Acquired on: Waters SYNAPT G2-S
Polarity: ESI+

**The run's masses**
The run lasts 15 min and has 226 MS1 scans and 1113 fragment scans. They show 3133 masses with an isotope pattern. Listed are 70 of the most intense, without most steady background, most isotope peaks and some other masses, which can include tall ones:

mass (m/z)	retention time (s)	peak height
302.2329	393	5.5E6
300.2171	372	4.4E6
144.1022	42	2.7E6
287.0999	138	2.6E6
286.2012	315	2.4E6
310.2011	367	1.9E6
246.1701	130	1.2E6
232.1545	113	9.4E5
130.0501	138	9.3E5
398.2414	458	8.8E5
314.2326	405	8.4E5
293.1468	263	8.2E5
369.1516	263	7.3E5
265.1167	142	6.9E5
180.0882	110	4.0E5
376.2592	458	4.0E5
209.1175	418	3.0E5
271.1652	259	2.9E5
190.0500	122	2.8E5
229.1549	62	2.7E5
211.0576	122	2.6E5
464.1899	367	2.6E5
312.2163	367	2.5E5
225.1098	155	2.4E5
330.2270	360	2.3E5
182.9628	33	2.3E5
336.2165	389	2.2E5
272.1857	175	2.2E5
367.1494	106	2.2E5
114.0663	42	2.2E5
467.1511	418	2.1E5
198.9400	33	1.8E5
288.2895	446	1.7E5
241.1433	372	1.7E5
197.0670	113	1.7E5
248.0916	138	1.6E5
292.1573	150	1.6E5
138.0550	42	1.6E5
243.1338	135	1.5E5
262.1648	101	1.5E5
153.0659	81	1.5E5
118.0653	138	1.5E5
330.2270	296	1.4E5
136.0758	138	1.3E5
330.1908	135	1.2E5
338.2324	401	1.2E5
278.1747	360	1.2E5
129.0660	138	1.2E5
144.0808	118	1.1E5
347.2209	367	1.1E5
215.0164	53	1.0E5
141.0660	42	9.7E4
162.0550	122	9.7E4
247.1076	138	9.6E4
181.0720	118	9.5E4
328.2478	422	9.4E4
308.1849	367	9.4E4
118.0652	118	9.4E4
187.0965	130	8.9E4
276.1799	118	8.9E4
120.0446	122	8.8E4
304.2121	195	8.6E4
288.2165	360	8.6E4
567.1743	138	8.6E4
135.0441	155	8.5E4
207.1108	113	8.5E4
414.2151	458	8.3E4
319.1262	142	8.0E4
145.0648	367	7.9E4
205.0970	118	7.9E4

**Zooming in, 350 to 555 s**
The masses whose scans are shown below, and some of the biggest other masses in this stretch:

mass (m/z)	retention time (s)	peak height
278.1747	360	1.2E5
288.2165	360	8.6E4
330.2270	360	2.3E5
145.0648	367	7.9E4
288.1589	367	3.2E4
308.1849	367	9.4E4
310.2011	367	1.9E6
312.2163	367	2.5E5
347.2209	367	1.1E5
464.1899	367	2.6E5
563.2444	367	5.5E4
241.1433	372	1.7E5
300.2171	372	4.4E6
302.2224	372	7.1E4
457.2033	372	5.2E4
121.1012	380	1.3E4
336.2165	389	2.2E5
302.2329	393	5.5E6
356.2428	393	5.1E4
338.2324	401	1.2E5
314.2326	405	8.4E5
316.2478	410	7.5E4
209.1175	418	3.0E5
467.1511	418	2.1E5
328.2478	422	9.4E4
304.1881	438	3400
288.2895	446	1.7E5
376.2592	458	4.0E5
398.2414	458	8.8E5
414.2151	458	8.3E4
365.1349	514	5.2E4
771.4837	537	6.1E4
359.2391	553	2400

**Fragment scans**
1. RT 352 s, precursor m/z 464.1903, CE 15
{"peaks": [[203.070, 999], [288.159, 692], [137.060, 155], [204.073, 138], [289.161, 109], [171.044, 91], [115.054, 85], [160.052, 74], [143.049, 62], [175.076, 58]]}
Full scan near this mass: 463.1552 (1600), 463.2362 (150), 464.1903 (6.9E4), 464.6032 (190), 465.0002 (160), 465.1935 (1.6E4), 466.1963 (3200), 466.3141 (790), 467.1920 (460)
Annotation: C23H30NO9+; most likely C23H29NO9 as [M+H]+. No structure assigned. Likely class: Organooxygen compounds.
Peaks: m/z 115.054 C9H7+ | m/z 137.060 C8H9O2+ | m/z 143.049 C10H7O+ | m/z 171.044 C11H7O2+ | m/z 175.076 C11H11O2+ | m/z 203.070 C12H11O3+ | m/z 288.159 C17H22NO3+
Candidates for C23H29NO9 [M+H]+, with the chance of each: 21% COc1cc(C=CC=CC(=O)N2CCCCC2)ccc1OC1OC(C(=O)O)C(O)C(O)C1O (in silico) | 3% COc1ccc(C=CC=CC(=O)N2CCCCC2)cc1OC1OC(C(=O)O)C(O)C(O)C1O (in silico) | 76% something else

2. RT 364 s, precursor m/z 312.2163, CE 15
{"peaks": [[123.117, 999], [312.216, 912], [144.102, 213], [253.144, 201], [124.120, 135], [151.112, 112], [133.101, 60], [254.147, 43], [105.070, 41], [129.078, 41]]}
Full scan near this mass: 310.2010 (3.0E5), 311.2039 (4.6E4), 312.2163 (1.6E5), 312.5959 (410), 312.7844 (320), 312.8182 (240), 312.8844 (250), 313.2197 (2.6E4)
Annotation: The ion is C17H30NO4+.
Peaks: m/z 105.070 C8H9+ | m/z 123.117 C9H15+ | m/z 133.101 C10H13+ | m/z 144.102 C7H14NO2+ | m/z 151.112 C10H15O+ | m/z 253.144 C14H21O4+ (C3H9N lost) | m/z 312.216 precursor
Candidates for C17H29NO4 [M+H]+, with the chance of each: 23% CC(C)=CCCC(C)=CC(=O)OC(CC(=O)[O-])C[N+](C)(C)C | 77% something else

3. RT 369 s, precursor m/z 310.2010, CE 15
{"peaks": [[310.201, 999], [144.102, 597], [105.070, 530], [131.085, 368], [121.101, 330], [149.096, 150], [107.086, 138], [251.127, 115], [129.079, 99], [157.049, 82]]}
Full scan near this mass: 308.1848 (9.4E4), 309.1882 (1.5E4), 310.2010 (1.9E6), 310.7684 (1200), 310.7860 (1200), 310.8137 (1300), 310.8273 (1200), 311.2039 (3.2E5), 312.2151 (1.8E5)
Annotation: A weak lead: CAR 10:3, C17H27NO4, [M+H]+.
Peaks: m/z 105.070 C8H9+ | m/z 107.086 C8H11+ | m/z 121.101 C9H13+ | m/z 131.085 C10H11+ | m/z 144.102 C7H14NO2+ | m/z 149.096 C10H13O+ | m/z 157.049 C7H9O4+ | m/z 251.127 C14H19O4+ (C3H9N lost) | m/z 310.201 precursor

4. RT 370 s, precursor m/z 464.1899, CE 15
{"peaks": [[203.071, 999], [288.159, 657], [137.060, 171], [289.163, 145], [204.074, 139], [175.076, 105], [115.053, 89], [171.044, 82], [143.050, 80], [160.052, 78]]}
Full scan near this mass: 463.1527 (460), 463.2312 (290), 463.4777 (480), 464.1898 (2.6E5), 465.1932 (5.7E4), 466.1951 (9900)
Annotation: C23H30NO9+; most likely C23H29NO9 as [M+H]+. No structure assigned. Likely class: Organooxygen compounds.
Peaks: m/z 115.053 C9H7+ | m/z 137.060 C8H9O2+ | m/z 143.050 C10H7O+ | m/z 171.044 C11H7O2+ | m/z 175.076 C11H11O2+ | m/z 203.071 C12H11O3+ | m/z 288.159 C17H22NO3+
Candidates for C23H29NO9 [M+H]+, with the chance of each: 21% COc1cc(C=CC=CC(=O)N2CCCCC2)ccc1OC1OC(C(=O)O)C(O)C(O)C1O (in silico) | 3% COc1ccc(C=CC=CC(=O)N2CCCCC2)cc1OC1OC(C(=O)O)C(O)C(O)C1O (in silico) | 76% something else

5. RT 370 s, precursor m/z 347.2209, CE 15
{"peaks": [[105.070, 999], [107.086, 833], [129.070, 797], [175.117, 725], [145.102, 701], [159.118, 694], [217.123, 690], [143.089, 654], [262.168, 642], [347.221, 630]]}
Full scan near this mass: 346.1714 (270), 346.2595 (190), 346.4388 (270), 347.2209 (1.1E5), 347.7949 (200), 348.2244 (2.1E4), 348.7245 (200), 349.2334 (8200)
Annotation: Ion formula probably C21H31O4+. Much of the strong signal is not assigned to this ion.

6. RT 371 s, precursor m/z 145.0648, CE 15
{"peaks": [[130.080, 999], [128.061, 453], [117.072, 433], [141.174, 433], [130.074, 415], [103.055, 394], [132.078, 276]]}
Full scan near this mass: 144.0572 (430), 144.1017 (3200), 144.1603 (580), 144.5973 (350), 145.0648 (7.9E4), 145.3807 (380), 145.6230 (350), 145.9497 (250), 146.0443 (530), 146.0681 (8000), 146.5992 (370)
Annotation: C10H9O+; most likely C10H8O as [M+H]+. No structure assigned.

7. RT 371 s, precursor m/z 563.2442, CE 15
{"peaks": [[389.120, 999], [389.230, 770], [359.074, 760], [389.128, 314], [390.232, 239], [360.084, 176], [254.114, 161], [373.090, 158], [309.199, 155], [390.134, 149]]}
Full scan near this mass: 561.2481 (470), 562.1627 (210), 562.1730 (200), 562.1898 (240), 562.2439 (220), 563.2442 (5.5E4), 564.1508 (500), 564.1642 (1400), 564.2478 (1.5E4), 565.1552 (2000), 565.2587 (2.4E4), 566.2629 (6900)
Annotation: C27H40NaO11+; most likely C27H40O11 as [M+Na]+. No structure assigned. A better scan would help confirm this.
Peaks: m/z 359.074 C16H16NaO8+ | m/z 373.090 C17H18NaO8+ | m/z 389.120 C18H22NaO8+
Candidates for C27H40O11 [M+Na]+, with the chance of each: 15% Tetrahydroaldosterone-3-glucuronide, CC12CCC(OC3OC(C(=O)O)C(O)C(O)C3O)CC1CCC1C2C2CC3(C(O)O2)C(C(=O)CO)CCC13 | 11% CC12CCC(O)CC1CCC1C2C(=O)CC2(C)C1CCC2(O)C(=O)COC1OC(C(=O)O)C(O)C(O)C1O | 74% something else

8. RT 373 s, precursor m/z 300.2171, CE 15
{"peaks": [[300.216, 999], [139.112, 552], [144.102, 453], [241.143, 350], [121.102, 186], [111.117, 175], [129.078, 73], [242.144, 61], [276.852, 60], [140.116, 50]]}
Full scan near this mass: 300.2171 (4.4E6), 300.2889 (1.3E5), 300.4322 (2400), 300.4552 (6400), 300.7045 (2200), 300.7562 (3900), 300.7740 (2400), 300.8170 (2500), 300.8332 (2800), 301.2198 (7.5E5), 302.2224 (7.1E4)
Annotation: The ion is C16H30NO4+. Likely class: Fatty Acyls.
Peaks: m/z 111.117 C8H15+ | m/z 121.102 C9H13+ | m/z 139.112 C9H15O+ | m/z 144.102 C7H14NO2+ | m/z 241.143 C13H21O4+ (C3H9N lost) | m/z 300.216 precursor

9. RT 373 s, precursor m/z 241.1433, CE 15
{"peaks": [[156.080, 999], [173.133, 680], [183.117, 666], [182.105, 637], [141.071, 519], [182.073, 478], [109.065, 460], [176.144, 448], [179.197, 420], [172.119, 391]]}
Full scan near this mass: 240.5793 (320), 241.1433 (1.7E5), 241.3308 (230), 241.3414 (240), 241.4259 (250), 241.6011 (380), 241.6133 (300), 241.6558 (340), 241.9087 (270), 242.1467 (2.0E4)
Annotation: Comes out with scan 8, which has this ion among its fragments, so it may be a piece broken off in the ion source. Without that clue: Fragments with one fitting formula: 173.133 C13H17+. Tentative formulas, best first: C14H17N4+, score 0.10. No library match.

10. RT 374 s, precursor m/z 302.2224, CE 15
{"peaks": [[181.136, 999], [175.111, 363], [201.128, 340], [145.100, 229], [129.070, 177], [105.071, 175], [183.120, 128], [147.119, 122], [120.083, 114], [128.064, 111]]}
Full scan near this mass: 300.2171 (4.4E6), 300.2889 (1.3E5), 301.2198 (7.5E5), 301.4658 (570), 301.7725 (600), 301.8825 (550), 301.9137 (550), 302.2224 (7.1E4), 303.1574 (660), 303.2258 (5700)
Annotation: Fragments with one fitting formula: 129.070 C10H9+, 105.071 C8H9+. No formula scored well. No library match.

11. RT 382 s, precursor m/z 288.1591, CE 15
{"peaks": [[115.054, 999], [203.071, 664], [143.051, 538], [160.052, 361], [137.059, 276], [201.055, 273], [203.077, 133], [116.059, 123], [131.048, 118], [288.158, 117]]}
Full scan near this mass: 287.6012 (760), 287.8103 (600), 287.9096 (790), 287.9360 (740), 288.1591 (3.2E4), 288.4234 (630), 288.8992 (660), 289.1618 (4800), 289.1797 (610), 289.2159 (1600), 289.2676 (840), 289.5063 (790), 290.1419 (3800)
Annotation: This mass peaks at the same time as that of scan 1, whose fragments include this mass, so it may be a piece formed before the scan. Going by this scan only: The ion is C17H22NO3+.
Peaks: m/z 115.054 C9H7+ | m/z 131.048 C9H7O+ | m/z 137.059 C8H9O2+ | m/z 201.055 C12H9O3+ (C5H13N lost) | m/z 203.071 C12H11O3+ (C5H11N lost) | m/z 288.158 precursor

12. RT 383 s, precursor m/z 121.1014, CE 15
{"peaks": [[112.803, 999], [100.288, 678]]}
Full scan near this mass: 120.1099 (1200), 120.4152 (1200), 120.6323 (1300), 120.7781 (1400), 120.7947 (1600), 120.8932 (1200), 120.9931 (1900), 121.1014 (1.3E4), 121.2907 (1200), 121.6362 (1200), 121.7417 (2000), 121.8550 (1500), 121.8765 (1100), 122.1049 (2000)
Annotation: Ion formula probably C9H13+. Possibly formed in the source. Much of the strong signal is not assigned to this ion. The spectrum may be mixed.

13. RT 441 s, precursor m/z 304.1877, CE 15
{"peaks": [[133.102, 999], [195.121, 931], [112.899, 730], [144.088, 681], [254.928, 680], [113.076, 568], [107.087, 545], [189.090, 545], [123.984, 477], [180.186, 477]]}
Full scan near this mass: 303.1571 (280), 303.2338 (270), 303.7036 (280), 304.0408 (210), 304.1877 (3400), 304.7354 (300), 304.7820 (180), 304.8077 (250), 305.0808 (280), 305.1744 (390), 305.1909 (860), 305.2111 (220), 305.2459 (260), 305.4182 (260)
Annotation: Fragments with one fitting formula: 133.102 C10H13+. No formula scored well. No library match. The spectrum may be mixed.

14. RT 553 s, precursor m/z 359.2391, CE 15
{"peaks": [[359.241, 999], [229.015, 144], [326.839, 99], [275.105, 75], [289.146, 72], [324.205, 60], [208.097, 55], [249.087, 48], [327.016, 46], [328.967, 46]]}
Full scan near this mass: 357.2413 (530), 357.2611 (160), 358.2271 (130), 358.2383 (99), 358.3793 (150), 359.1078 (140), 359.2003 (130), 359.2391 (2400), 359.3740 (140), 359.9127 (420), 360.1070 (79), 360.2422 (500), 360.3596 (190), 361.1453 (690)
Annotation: Mass differences fit H2O + NH3 to 324.205. No formula scored well. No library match.

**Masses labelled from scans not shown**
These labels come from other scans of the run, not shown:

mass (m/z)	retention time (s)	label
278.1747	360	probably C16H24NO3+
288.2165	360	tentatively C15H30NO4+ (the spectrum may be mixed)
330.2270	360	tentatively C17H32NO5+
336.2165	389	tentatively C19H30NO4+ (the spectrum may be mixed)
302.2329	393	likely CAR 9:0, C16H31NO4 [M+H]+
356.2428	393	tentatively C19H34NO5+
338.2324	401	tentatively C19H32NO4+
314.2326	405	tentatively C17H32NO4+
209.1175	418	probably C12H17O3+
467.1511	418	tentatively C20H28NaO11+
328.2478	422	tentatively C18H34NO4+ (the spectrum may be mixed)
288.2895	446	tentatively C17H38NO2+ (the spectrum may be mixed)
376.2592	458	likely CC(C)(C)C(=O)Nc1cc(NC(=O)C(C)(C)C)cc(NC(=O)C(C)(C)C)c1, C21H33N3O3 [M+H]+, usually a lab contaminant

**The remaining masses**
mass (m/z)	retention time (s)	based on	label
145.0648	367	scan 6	probably C10H8O [M+H]+
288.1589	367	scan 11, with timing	C17H22NO3+, probably an in-source fragment of the molecule that gives 464.1899 (C23H29NO9)
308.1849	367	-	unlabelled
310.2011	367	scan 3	tentatively CAR 10:3, C17H27NO4 [M+H]+
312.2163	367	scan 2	C17H30NO4+
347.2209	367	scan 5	tentatively C21H31O4+ (the spectrum may be mixed)
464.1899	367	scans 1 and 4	probably C23H29NO9 [M+H]+
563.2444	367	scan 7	probably C27H40O11 [M+Na]+
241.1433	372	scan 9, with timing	probably an in-source fragment of the molecule that gives 300.2171 (C16H30NO4+)
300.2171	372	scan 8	C16H30NO4+
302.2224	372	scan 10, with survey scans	probably an isotope peak of 300.2171
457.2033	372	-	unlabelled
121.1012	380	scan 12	tentatively C9H13+ (the spectrum may be mixed)
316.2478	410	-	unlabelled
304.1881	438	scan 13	unlabelled
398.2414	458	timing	probably [M+Na]+ of the molecule that gives 376.2592 (C21H33N3O3), usually a lab contaminant
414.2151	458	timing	probably [M+K]+ of the molecule that gives 376.2592 (C21H33N3O3), usually a lab contaminant
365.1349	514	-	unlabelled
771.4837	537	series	likely a PEG-type polymer or detergent, in a series with steps of C2H4O
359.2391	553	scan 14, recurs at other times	unlabelled (perhaps background, or a peak's tail)

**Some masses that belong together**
- At 367 s, 2 masses probably come from one molecule, C23H29NO9: 464.1899 [M+H]+ and 288.1589 fragment.
- At 458 s, 3 masses probably come from one molecule, likely CC(C)(C)C(=O)Nc1cc(NC(=O)C(C)(C)C)cc(NC(=O)C(C)(C)C)c1 (C21H33N3O3), usually a lab contaminant: 376.2592 [M+H]+, 398.2414 [M+Na]+ and 414.2151 [M+K]+.